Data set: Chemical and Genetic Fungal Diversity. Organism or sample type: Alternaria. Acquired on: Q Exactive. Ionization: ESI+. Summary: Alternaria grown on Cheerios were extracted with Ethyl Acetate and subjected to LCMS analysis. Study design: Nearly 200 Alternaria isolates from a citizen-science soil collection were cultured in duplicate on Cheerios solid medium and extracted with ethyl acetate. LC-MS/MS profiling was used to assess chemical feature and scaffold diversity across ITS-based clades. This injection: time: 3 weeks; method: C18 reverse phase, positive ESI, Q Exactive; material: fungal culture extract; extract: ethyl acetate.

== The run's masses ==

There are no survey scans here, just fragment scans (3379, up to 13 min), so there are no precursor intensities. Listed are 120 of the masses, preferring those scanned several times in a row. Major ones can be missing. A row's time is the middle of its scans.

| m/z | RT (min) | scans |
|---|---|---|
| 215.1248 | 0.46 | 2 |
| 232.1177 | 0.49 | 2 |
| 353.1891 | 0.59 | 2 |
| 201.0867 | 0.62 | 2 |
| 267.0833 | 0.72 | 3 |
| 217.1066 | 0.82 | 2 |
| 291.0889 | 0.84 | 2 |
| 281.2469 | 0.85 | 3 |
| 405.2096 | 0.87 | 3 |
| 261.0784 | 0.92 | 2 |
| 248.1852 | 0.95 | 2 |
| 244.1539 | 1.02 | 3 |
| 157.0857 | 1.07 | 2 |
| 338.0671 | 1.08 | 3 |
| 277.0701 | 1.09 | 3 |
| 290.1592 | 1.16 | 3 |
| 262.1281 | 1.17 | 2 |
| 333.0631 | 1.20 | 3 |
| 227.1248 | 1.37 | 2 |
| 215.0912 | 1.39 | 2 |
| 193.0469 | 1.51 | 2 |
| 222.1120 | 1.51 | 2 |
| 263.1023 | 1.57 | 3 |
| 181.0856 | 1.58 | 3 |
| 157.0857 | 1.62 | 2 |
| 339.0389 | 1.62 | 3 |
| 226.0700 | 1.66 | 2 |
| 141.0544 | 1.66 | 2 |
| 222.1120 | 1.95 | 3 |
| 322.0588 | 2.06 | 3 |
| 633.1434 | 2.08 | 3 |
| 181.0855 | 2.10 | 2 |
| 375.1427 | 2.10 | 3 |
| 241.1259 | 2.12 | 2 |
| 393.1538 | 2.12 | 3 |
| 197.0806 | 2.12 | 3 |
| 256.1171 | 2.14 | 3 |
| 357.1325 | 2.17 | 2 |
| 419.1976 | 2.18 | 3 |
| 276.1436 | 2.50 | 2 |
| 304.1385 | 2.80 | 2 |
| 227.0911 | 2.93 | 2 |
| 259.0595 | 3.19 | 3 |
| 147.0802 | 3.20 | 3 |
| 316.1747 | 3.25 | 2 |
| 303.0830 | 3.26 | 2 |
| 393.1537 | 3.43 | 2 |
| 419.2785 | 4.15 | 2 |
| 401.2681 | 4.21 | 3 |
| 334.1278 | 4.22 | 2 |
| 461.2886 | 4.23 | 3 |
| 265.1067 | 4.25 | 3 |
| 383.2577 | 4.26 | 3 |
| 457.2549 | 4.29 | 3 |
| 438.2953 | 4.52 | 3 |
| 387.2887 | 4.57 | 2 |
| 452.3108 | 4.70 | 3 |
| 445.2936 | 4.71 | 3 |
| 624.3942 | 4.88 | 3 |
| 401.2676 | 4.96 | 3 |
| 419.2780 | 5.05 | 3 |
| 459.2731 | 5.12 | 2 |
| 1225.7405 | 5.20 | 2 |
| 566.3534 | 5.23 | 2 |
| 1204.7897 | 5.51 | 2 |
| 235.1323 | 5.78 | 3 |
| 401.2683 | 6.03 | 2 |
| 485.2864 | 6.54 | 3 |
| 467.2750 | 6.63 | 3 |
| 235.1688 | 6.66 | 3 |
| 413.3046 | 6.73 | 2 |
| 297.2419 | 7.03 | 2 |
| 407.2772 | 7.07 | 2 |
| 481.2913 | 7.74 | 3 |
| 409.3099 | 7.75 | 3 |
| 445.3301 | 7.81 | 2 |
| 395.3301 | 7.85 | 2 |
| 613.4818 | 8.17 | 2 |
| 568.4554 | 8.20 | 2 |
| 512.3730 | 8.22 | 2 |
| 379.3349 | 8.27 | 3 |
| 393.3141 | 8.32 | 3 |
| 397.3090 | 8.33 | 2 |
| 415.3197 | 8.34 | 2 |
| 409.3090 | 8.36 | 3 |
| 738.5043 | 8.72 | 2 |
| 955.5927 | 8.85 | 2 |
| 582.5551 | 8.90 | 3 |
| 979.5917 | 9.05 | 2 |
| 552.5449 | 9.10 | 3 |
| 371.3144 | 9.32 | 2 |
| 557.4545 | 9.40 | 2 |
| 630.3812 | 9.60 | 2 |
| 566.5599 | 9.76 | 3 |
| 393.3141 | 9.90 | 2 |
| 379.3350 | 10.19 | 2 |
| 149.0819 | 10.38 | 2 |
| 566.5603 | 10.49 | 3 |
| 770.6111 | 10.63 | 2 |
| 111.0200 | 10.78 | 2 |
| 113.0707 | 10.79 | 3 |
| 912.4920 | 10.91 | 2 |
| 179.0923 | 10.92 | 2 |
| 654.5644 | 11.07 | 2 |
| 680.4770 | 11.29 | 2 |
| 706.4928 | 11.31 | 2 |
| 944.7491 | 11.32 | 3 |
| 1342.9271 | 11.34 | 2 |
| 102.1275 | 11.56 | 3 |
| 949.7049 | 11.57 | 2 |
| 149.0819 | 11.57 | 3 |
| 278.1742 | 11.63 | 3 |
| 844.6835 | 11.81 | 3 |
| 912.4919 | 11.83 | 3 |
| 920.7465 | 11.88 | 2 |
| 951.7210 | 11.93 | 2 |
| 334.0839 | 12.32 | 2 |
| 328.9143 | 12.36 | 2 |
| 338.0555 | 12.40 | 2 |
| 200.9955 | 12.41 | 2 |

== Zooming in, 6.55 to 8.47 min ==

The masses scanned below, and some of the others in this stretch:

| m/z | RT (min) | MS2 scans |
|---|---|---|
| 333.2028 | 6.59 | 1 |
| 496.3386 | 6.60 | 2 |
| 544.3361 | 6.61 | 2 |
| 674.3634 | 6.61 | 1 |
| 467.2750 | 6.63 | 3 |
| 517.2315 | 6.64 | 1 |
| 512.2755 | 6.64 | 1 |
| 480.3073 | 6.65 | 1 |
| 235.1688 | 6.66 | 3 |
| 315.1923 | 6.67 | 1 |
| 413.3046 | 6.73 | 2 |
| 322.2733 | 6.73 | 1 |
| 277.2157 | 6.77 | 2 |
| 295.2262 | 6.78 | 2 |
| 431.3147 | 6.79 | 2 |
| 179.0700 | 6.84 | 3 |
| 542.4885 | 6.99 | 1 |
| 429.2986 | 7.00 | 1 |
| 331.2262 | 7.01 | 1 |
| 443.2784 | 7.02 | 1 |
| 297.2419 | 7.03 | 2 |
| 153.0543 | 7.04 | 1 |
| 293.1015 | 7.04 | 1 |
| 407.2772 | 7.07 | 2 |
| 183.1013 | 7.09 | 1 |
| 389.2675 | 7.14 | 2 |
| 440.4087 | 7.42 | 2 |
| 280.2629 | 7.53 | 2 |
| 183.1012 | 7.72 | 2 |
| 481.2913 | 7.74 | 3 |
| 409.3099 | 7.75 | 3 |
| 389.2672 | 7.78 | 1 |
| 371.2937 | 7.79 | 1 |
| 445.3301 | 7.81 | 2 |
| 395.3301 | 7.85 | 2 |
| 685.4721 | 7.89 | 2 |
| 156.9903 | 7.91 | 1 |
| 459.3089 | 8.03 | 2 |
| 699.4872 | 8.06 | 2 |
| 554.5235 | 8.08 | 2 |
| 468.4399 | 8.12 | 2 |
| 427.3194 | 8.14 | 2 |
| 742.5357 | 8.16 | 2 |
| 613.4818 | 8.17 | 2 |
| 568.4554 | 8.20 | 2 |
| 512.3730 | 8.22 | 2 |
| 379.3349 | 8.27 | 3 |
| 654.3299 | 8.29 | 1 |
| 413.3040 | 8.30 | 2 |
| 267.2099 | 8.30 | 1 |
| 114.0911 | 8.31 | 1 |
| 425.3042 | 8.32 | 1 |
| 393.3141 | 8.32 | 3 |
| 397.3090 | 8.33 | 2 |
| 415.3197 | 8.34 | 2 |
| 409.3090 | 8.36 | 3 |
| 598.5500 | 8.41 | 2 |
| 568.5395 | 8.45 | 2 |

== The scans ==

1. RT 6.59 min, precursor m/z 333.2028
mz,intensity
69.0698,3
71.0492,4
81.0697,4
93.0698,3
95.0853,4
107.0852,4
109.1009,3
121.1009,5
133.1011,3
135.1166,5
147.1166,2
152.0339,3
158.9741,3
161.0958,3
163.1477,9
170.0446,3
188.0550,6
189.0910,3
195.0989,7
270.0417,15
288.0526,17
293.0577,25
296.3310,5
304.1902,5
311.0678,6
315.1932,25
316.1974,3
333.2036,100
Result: Ion formula probably C18H30NaO4+.

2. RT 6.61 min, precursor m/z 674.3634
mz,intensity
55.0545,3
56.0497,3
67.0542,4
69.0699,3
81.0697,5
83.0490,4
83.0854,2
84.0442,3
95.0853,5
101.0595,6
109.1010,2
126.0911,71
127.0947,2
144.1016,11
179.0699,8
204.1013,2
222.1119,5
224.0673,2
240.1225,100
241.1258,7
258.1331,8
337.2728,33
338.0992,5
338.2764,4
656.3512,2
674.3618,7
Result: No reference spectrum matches. Formula candidates: C35H52N3O10+ 0.35. By mass alone: 144.1016 C7H14NO2+, 126.0911 C7H12NO+, 101.0595 C5H9O2+, 81.0697 C6H9+.

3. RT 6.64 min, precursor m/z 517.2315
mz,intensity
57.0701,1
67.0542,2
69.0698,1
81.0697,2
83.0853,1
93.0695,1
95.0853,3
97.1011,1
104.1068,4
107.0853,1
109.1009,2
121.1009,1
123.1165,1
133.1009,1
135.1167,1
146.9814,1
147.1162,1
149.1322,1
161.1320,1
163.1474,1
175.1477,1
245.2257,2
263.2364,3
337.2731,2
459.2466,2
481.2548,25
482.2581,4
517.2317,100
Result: C27H39ClNaO6+; most likely C27H39ClO6 as [M+Na]+. No structure assigned. Estimated probability 0.78.
Fragment ions: 517.2317: C27H39ClNaO6+ (precursor); 481.2548: C27H38NaO6+; 337.2731: C21H37O3+; 263.2364: C18H31O+; 245.2257: C18H29+; 123.1165: C9H15+; 121.1009: C9H13+; 109.1009: C8H13+; 95.0853: C7H11+; 81.0697: C6H9+; 67.0542: C5H7+

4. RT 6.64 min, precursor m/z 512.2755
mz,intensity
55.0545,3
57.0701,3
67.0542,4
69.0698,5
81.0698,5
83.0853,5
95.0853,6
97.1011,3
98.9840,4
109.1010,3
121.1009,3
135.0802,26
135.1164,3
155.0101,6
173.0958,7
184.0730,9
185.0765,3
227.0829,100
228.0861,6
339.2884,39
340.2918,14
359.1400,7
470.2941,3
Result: Comes out with scan 3, and together they fit one molecule, C27H39ClO6, as [M+Na]+ there and [M+NH4]+ here. So this ion is probably C27H43ClNO6+.
Fragment ions: 339.2884: C21H39O3+; 227.0829: C12H16ClO2+; 173.0958: C12H13O+; 155.0101: C4H8ClO4+; 135.0802: C9H11O+; 95.0853: C7H11+; 83.0853: C6H11+; 81.0698: C6H9+; 69.0698: C5H9+
Ranked candidates for C27H39ClO6 [M+NH4]+: CCCCOCCOCC(O)COc1ccc(C(C)(C)c2ccc(OCC(O)CCl)cc2)cc1 (in silico) (19%); none of these (81%)

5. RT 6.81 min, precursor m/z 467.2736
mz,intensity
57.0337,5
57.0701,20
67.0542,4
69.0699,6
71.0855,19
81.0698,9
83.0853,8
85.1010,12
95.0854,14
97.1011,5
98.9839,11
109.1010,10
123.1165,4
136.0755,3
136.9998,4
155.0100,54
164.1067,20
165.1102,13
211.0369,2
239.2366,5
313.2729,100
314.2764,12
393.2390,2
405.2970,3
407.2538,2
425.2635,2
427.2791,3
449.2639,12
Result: Ion formula probably C22H44O8P+. Estimated probability 0.68. Likely class: Glycerophospholipids.
Fragment ions: 449.2639: C22H42O7P+; 313.2729: C19H37O3+; 239.2366: C16H31O+; 155.0100: C3H8O5P+; 123.1165: C9H15+; 109.1010: C8H13+; 98.9839: H4O4P+; 97.1011: C7H13+; 95.0854: C7H11+; 85.1010: C6H13+; 83.0853: C6H11+; 81.0698: C6H9+; 71.0855: C5H11+; 69.0699: C5H9+; 67.0542: C5H7+; 57.0701: C4H9+; 57.0337: C3H5O+

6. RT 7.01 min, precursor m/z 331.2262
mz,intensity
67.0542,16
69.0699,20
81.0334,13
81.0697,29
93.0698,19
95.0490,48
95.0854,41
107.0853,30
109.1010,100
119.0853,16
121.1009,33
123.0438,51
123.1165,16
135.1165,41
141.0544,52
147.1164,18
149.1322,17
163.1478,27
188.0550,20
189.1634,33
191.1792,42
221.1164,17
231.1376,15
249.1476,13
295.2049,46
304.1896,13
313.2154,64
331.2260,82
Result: C21H31O3+; most likely C21H30O3 as [M+H]+. No structure assigned. Estimated probability 0.89. Likely class: Prenol lipids.
Fragment ions: 331.2260: C21H31O3+ (precursor); 313.2154: C21H29O2+; 295.2049: C21H27O+; 249.1476: C15H21O3+; 231.1376: C15H19O2+; 221.1164: C13H17O3+; 191.1792: C14H23+; 189.1634: C14H21+; 163.1478: C12H19+; 149.1322: C11H17+; 147.1164: C11H15+; 141.0544: C7H9O3+; 135.1165: C10H15+; 123.1165: C9H15+; 123.0438: C7H7O2+; 121.1009: C9H13+; 119.0853: C9H11+; 109.1010: C8H13+; 107.0853: C8H11+; 95.0854: C7H11+; 95.0490: C6H7O+; 93.0698: C7H9+; 81.0697: C6H9+; 81.0334: C5H5O+; 69.0699: C5H9+; 67.0542: C5H7+

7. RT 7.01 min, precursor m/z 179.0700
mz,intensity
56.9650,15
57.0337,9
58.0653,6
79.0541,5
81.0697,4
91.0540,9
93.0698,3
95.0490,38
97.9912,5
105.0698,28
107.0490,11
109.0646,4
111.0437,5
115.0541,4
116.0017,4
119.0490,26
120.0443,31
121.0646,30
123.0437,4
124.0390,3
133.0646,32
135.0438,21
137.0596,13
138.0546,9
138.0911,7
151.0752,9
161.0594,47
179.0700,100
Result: C10H11O3+; most likely C10H10O3 as [M+H]+. No structure assigned. Estimated probability 0.88.
Fragment ions: 179.0700: C10H11O3+ (precursor); 161.0594: C10H9O2+; 151.0752: C9H11O2+; 137.0596: C8H9O2+; 135.0438: C8H7O2+; 133.0646: C9H9O+; 123.0437: C7H7O2+; 121.0646: C8H9O+; 119.0490: C8H7O+; 115.0541: C9H7+; 111.0437: C6H7O2+; 109.0646: C7H9O+; 107.0490: C7H7O+; 105.0698: C8H9+; 95.0490: C6H7O+; 93.0698: C7H9+; 91.0540: C7H7+; 81.0697: C6H9+; 79.0541: C6H7+; 57.0337: C3H5O+

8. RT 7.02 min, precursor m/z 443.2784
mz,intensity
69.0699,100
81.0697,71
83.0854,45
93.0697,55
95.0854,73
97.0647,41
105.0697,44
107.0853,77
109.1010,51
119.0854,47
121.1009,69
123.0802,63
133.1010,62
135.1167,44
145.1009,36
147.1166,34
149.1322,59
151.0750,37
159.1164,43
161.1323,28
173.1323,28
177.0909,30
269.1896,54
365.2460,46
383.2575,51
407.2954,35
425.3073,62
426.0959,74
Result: The ion is C27H39O5+. Estimated probability 0.94. Likely class: Prenol lipids.
Fragment ions: 383.2575: C25H35O3+; 365.2460: C25H33O2+; 269.1896: C19H25O+; 177.0909: C11H13O2+; 173.1323: C13H17+; 161.1323: C12H17+; 159.1164: C12H15+; 151.0750: C9H11O2+; 149.1322: C11H17+; 147.1166: C11H15+; 145.1009: C11H13+; 135.1167: C10H15+; 133.1010: C10H13+; 123.0802: C8H11O+; 121.1009: C9H13+; 119.0854: C9H11+; 109.1010: C8H13+; 107.0853: C8H11+; 105.0697: C8H9+; 97.0647: C6H9O+; 95.0854: C7H11+; 93.0697: C7H9+; 83.0854: C6H11+; 81.0697: C6H9+; 69.0699: C5H9+

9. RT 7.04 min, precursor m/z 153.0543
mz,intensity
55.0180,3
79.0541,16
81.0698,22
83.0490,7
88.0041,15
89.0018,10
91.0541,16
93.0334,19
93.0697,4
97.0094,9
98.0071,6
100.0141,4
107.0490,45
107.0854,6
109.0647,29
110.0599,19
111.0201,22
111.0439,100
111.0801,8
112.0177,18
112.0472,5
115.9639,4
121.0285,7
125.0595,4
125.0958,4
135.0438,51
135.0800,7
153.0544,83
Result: The ion is C8H9O3+. May be an in-source fragment. Estimated probability 0.98.
Fragment ions: 153.0544: C8H9O3+ (precursor); 135.0438: C8H7O2+; 121.0285: C7H5O2+; 111.0439: C6H7O2+; 109.0647: C7H9O+; 107.0490: C7H7O+; 93.0334: C6H5O+; 91.0541: C7H7+; 83.0490: C5H7O+; 81.0698: C6H9+; 79.0541: C6H7+

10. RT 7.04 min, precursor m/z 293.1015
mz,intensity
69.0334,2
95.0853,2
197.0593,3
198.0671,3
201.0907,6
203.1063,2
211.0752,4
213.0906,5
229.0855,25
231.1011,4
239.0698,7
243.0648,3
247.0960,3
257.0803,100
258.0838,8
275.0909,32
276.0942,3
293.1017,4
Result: Putatively Altenuene (C15H16O6, [M+H]+): COc1cc(O)c2c(c1)C1=CC(O)C(O)CC1(C)OC2=O. Belongs to Organoheterocyclic compounds / Benzopyrans.
Fragment ions: 293.1017: C15H17O6+ (precursor); 275.0909: C15H15O5+; 257.0803: C15H13O4+; 239.0698: C15H11O3+; 231.1011: C14H15O3+; 229.0855: C14H13O3+; 213.0906: C14H13O2+; 211.0752: C14H11O2+; 203.1063: C13H15O2+; 201.0907: C13H13O2+; 197.0593: C13H9O2+; 69.0334: C4H5O+

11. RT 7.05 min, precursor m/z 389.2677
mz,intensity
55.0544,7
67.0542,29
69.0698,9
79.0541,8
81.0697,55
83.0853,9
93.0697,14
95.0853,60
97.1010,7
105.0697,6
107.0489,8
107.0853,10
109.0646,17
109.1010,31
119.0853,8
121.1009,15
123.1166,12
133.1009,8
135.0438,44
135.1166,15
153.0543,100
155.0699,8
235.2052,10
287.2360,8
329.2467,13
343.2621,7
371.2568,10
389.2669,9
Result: The ion is C24H37O4+. Estimated probability 0.98.
Fragment ions: 389.2669: C24H37O4+ (precursor); 371.2568: C24H35O3+; 343.2621: C23H35O2+; 329.2467: C22H33O2+; 287.2360: C20H31O+; 235.2052: C16H27O+; 155.0699: C8H11O3+; 153.0543: C8H9O3+; 135.1166: C10H15+; 135.0438: C8H7O2+; 133.1009: C10H13+; 123.1166: C9H15+; 121.1009: C9H13+; 119.0853: C9H11+; 109.1010: C8H13+; 109.0646: C7H9O+; 107.0853: C8H11+; 107.0489: C7H7O+; 105.0697: C8H9+; 97.1010: C7H13+; 95.0853: C7H11+; 93.0697: C7H9+; 83.0853: C6H11+; 81.0697: C6H9+; 79.0541: C6H7+; 69.0698: C5H9+; 67.0542: C5H7+; 55.0544: C4H7+

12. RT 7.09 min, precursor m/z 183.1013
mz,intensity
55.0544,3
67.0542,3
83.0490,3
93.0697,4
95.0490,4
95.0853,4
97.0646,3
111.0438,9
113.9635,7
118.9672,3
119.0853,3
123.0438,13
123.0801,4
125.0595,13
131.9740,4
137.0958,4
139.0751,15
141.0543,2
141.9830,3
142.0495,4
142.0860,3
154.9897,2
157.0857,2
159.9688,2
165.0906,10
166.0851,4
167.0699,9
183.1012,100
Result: C10H15O3+; most likely C10H14O3 as [M+H]+. No structure assigned. Estimated probability 0.87.
Fragment ions: 183.1012: C10H15O3+ (precursor); 167.0699: C9H11O3+; 165.0906: C10H13O2+; 157.0857: C8H13O3+; 141.0543: C7H9O3+; 139.0751: C8H11O2+; 137.0958: C9H13O+; 125.0595: C7H9O2+; 123.0801: C8H11O+; 123.0438: C7H7O2+; 119.0853: C9H11+; 111.0438: C6H7O2+; 97.0646: C6H9O+; 95.0853: C7H11+; 95.0490: C6H7O+; 93.0697: C7H9+; 83.0490: C5H7O+; 67.0542: C5H7+; 55.0544: C4H7+

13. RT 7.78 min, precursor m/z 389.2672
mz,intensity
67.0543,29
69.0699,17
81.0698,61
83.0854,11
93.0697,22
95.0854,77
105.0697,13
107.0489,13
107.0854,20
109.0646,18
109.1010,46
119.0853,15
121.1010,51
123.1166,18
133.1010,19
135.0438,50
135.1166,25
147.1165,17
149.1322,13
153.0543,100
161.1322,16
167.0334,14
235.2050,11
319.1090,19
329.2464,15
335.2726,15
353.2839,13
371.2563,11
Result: The ion is C24H37O4+. Estimated probability 0.99.
Fragment ions: 371.2563: C24H35O3+; 329.2464: C22H33O2+; 235.2050: C16H27O+; 167.0334: C8H7O4+; 161.1322: C12H17+; 153.0543: C8H9O3+; 149.1322: C11H17+; 147.1165: C11H15+; 135.1166: C10H15+; 135.0438: C8H7O2+; 133.1010: C10H13+; 123.1166: C9H15+; 121.1010: C9H13+; 119.0853: C9H11+; 109.1010: C8H13+; 109.0646: C7H9O+; 107.0854: C8H11+; 107.0489: C7H7O+; 105.0697: C8H9+; 95.0854: C7H11+; 93.0697: C7H9+; 83.0854: C6H11+; 81.0698: C6H9+; 69.0699: C5H9+; 67.0543: C5H7+

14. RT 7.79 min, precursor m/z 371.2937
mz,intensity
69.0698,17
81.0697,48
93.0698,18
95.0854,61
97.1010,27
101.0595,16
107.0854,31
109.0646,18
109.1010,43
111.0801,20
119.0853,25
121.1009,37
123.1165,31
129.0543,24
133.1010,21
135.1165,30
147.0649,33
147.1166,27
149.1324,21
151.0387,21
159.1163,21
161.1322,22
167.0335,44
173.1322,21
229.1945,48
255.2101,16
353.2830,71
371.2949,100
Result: The ion is C25H39O2+. Estimated probability 1.00.
Fragment ions: 371.2949: C25H39O2+ (precursor); 353.2830: C25H37O+; 255.2101: C19H27+; 229.1945: C17H25+; 173.1322: C13H17+; 161.1322: C12H17+; 159.1163: C12H15+; 149.1324: C11H17+; 147.1166: C11H15+; 135.1165: C10H15+; 133.1010: C10H13+; 123.1165: C9H15+; 121.1009: C9H13+; 119.0853: C9H11+; 111.0801: C7H11O+; 109.1010: C8H13+; 109.0646: C7H9O+; 107.0854: C8H11+; 101.0595: C5H9O2+; 97.1010: C7H13+; 95.0854: C7H11+; 93.0698: C7H9+; 81.0697: C6H9+; 69.0698: C5H9+

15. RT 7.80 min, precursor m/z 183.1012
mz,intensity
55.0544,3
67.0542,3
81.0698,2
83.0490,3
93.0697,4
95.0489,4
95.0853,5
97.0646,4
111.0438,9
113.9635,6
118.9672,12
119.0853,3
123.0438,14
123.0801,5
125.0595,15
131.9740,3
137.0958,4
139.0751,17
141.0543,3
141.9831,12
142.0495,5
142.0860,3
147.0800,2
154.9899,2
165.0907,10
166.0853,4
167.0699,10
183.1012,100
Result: C10H15O3+; most likely C10H14O3 as [M+H]+. No structure assigned. Estimated probability 0.81.
Fragment ions: 183.1012: C10H15O3+ (precursor); 167.0699: C9H11O3+; 165.0907: C10H13O2+; 147.0800: C10H11O+; 141.0543: C7H9O3+; 139.0751: C8H11O2+; 137.0958: C9H13O+; 125.0595: C7H9O2+; 123.0801: C8H11O+; 123.0438: C7H7O2+; 119.0853: C9H11+; 111.0438: C6H7O2+; 97.0646: C6H9O+; 95.0853: C7H11+; 95.0489: C6H7O+; 93.0697: C7H9+; 83.0490: C5H7O+; 81.0698: C6H9+; 67.0542: C5H7+; 55.0544: C4H7+

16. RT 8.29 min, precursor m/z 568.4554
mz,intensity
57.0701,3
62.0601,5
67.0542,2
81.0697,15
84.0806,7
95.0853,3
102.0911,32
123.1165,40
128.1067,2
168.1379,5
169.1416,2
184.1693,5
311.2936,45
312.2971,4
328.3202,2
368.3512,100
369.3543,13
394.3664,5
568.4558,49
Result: C33H62NO6+; most likely C33H61NO6 as [M+H]+. No structure assigned. Estimated probability 0.97. Likely class: Fatty Acyls.
Fragment ions: 568.4558: C33H62NO6+ (precursor); 394.3664: C25H48NO2+; 368.3512: C23H46NO2+; 311.2936: C20H39O2+; 184.1693: C11H22NO+; 168.1379: C10H18NO+; 123.1165: C9H15+; 102.0911: C5H12NO+; 84.0806: C5H10N+; 81.0697: C6H9+; 62.0601: C2H8NO+
Ranked candidates for C33H61NO6 [M+H]+: CCCCCCCCCCCCCCCCCC(=O)OCCN1C(C)(C)CC(OC(=O)CCC(=O)O)CC1(C)C (in silico) (22%); none of these (78%)

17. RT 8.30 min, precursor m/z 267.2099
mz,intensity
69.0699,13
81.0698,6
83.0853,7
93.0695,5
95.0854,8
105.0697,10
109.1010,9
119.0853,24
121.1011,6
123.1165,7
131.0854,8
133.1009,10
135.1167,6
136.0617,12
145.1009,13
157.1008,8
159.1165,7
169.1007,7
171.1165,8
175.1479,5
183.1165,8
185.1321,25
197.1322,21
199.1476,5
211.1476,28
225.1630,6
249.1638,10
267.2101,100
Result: The ion is C20H27+. Estimated probability 1.00.
Fragment ions: 267.2101: C20H27+ (precursor); 225.1630: C17H21+; 211.1476: C16H19+; 199.1476: C15H19+; 197.1322: C15H17+; 185.1321: C14H17+; 183.1165: C14H15+; 175.1479: C13H19+; 171.1165: C13H15+; 169.1007: C13H13+; 159.1165: C12H15+; 157.1008: C12H13+; 145.1009: C11H13+; 135.1167: C10H15+; 133.1009: C10H13+; 131.0854: C10H11+; 123.1165: C9H15+; 121.1011: C9H13+; 119.0853: C9H11+; 109.1010: C8H13+; 105.0697: C8H9+; 95.0854: C7H11+; 93.0695: C7H9+; 83.0853: C6H11+; 81.0698: C6H9+; 69.0699: C5H9+

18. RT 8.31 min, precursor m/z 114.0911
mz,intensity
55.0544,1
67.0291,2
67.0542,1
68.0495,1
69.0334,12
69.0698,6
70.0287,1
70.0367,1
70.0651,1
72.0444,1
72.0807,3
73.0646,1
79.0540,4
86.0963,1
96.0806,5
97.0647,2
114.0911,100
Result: The ion is C6H12NO+. Estimated probability 1.00.
Fragment ions: 114.0911: C6H12NO+ (precursor); 97.0647: C6H9O+; 96.0806: C6H10N+; 86.0963: C5H12N+; 79.0540: C6H7+; 73.0646: C4H9O+; 72.0807: C4H10N+; 72.0444: C3H6NO+; 70.0651: C4H8N+; 70.0287: C3H4NO+; 69.0698: C5H9+; 69.0334: C4H5O+; 68.0495: C4H6N+; 67.0542: C5H7+; 55.0544: C4H7+

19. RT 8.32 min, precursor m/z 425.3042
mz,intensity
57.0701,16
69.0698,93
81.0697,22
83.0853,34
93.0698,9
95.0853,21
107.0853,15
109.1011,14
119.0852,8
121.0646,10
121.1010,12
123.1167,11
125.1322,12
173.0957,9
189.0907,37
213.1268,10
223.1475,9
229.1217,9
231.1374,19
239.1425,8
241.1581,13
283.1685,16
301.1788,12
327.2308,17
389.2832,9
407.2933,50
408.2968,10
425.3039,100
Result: The ion is C28H41O3+. Estimated probability 1.00.
Fragment ions: 425.3039: C28H41O3+ (precursor); 407.2933: C28H39O2+; 389.2832: C28H37O+; 327.2308: C22H31O2+; 301.1788: C19H25O3+; 283.1685: C19H23O2+; 241.1581: C17H21O+; 239.1425: C17H19O+; 231.1374: C15H19O2+; 229.1217: C15H17O2+; 223.1475: C17H19+; 213.1268: C15H17O+; 189.0907: C12H13O2+; 173.0957: C12H13O+; 125.1322: C9H17+; 123.1167: C9H15+; 121.1010: C9H13+; 121.0646: C8H9O+; 119.0852: C9H11+; 109.1011: C8H13+; 107.0853: C8H11+; 95.0853: C7H11+; 93.0698: C7H9+; 83.0853: C6H11+; 81.0697: C6H9+; 69.0698: C5H9+; 57.0701: C4H9+

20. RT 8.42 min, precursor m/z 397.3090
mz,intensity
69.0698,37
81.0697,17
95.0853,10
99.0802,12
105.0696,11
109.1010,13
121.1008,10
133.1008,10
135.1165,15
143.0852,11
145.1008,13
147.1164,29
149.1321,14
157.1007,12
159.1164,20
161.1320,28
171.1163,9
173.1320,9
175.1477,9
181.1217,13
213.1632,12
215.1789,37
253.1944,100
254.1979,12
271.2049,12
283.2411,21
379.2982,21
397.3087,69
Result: The ion is C27H41O2+. Estimated probability 1.00.
Fragment ions: 397.3087: C27H41O2+ (precursor); 379.2982: C27H39O+; 283.2411: C21H31+; 271.2049: C19H27O+; 253.1944: C19H25+; 215.1789: C16H23+; 213.1632: C16H21+; 181.1217: C11H17O2+; 175.1477: C13H19+; 173.1320: C13H17+; 171.1163: C13H15+; 161.1320: C12H17+; 159.1164: C12H15+; 157.1007: C12H13+; 149.1321: C11H17+; 147.1164: C11H15+; 145.1008: C11H13+; 143.0852: C11H11+; 135.1165: C10H15+; 133.1008: C10H13+; 121.1008: C9H13+; 109.1010: C8H13+; 105.0696: C8H9+; 99.0802: C6H11O+; 95.0853: C7H11+; 81.0697: C6H9+; 69.0698: C5H9+

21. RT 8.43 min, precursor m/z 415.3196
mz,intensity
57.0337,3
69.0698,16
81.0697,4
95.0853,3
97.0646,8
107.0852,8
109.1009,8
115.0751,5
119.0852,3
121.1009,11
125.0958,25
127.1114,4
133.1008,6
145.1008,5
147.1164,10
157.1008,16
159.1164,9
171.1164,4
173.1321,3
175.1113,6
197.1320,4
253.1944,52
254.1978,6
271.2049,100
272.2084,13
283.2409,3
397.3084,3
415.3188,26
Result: Level 3: C27H42O3 | [M+H]+ | diosgenin or isomer | CC1CCC2(OC1)OC1CC3C4CC=C5CC(O)CCC5(C)C4CCC3(C)C1C2C. Belongs to Prenol lipids.
Fragment ions: 415.3188: C27H43O3+ (precursor); 283.2409: C21H31+; 271.2049: C19H27O+; 253.1944: C19H25+; 197.1320: C15H17+; 175.1113: C12H15O+; 173.1321: C13H17+; 171.1164: C13H15+; 159.1164: C12H15+; 157.1008: C12H13+; 147.1164: C11H15+; 145.1008: C11H13+; 133.1008: C10H13+; 125.0958: C8H13O+; 121.1009: C9H13+; 119.0852: C9H11+; 115.0751: C6H11O2+; 109.1009: C8H13+; 107.0852: C8H11+

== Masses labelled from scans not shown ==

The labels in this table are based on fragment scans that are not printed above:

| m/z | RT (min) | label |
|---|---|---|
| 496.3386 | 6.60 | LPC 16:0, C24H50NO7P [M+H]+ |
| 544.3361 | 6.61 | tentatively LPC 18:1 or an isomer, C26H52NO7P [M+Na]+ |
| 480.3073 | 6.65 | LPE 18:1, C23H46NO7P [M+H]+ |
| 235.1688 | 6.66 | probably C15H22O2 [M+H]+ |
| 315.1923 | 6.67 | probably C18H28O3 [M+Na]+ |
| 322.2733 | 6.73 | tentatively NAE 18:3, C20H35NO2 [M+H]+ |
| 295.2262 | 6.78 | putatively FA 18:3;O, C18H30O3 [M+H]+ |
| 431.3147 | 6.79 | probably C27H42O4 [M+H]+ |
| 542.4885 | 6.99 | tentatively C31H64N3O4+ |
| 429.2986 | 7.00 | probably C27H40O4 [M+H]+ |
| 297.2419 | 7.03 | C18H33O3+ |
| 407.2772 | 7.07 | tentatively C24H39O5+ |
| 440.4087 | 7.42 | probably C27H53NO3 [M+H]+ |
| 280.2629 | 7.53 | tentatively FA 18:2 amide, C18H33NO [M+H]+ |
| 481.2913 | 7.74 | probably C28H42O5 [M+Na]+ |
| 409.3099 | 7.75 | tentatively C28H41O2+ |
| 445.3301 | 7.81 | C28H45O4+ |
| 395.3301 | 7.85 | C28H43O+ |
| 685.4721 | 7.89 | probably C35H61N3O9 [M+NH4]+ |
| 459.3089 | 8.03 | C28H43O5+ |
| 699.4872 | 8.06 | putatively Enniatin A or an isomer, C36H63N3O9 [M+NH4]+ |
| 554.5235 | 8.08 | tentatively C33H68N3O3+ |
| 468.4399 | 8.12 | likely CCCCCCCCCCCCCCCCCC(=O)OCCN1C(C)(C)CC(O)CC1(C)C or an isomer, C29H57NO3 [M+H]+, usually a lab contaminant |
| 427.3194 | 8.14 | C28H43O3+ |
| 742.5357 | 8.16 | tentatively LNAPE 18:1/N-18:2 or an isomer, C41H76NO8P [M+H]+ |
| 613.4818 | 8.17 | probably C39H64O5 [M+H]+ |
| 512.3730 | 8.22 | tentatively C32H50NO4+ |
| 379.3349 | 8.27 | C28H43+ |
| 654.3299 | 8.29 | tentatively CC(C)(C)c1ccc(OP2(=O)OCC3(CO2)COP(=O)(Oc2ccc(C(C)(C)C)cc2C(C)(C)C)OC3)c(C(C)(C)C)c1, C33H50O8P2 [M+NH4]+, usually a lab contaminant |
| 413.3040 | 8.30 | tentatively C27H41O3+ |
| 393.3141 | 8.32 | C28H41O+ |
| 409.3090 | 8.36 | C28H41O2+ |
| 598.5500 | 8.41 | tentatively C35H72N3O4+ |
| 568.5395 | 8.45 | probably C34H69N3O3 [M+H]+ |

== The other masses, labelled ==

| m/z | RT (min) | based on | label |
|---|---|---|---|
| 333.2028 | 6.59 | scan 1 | tentatively C18H30NaO4+ |
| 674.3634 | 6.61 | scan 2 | unknown |
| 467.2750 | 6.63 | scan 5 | tentatively C22H44O8P+ |
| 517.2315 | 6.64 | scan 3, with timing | probably [M+Na]+ of the molecule that gives 512.2755 (C27H39ClO6) |
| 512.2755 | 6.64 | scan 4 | probably C27H39ClO6 [M+NH4]+ |
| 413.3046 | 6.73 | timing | probably [M+H-H2O]+ of the molecule that gives 431.3147 (C27H42O4) |
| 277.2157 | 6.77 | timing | probably [M+H-H2O]+ of the molecule that gives 295.2262 (putatively FA 18:3;O) |
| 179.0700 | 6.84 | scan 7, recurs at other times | probably C10H10O3 [M+H]+ (perhaps background, or a peak's tail) |
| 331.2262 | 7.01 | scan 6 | probably C21H30O3 [M+H]+ |
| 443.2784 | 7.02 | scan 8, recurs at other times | C27H39O5+ (perhaps background, or a peak's tail) |
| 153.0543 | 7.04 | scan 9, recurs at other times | C8H9O3+ (perhaps background, or a peak's tail) |
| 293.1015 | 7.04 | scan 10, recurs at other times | putatively Altenuene, C15H16O6 [M+H]+ (perhaps background, or a peak's tail) |
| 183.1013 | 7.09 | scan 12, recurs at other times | probably C10H14O3 [M+H]+ (perhaps background, or a peak's tail) |
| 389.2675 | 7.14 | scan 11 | C24H37O4+ |
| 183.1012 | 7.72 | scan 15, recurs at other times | probably C10H14O3 [M+H]+ (perhaps background, or a peak's tail) |
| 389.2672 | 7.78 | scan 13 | C24H37O4+ |
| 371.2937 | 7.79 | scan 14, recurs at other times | C25H39O2+ (perhaps background, or a peak's tail) |
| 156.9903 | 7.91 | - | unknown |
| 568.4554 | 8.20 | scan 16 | probably C33H61NO6 [M+H]+ |
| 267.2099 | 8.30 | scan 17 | C20H27+ |
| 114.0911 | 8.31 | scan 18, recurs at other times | C6H12NO+ (perhaps background, or a peak's tail) |
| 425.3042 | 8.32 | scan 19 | C28H41O3+ |
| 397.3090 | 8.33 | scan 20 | C27H41O2+ |
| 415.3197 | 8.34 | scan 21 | tentatively diosgenin or an isomer, C27H42O3 [M+H]+ |

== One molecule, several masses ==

- At 6.64 min, 2 masses probably come from one molecule, C27H39ClO6: 512.2755 [M+NH4]+ and 517.2315 [M+Na]+.
- At 6.78 min, 2 masses probably come from one molecule, putatively FA 18:3;O (C18H30O3): 295.2262 [M+H]+ and 277.2157 [M+H-H2O]+.
- At 6.79 min, 2 masses probably come from one molecule, C27H42O4: 431.3147 [M+H]+ and 413.3046 [M+H-H2O]+.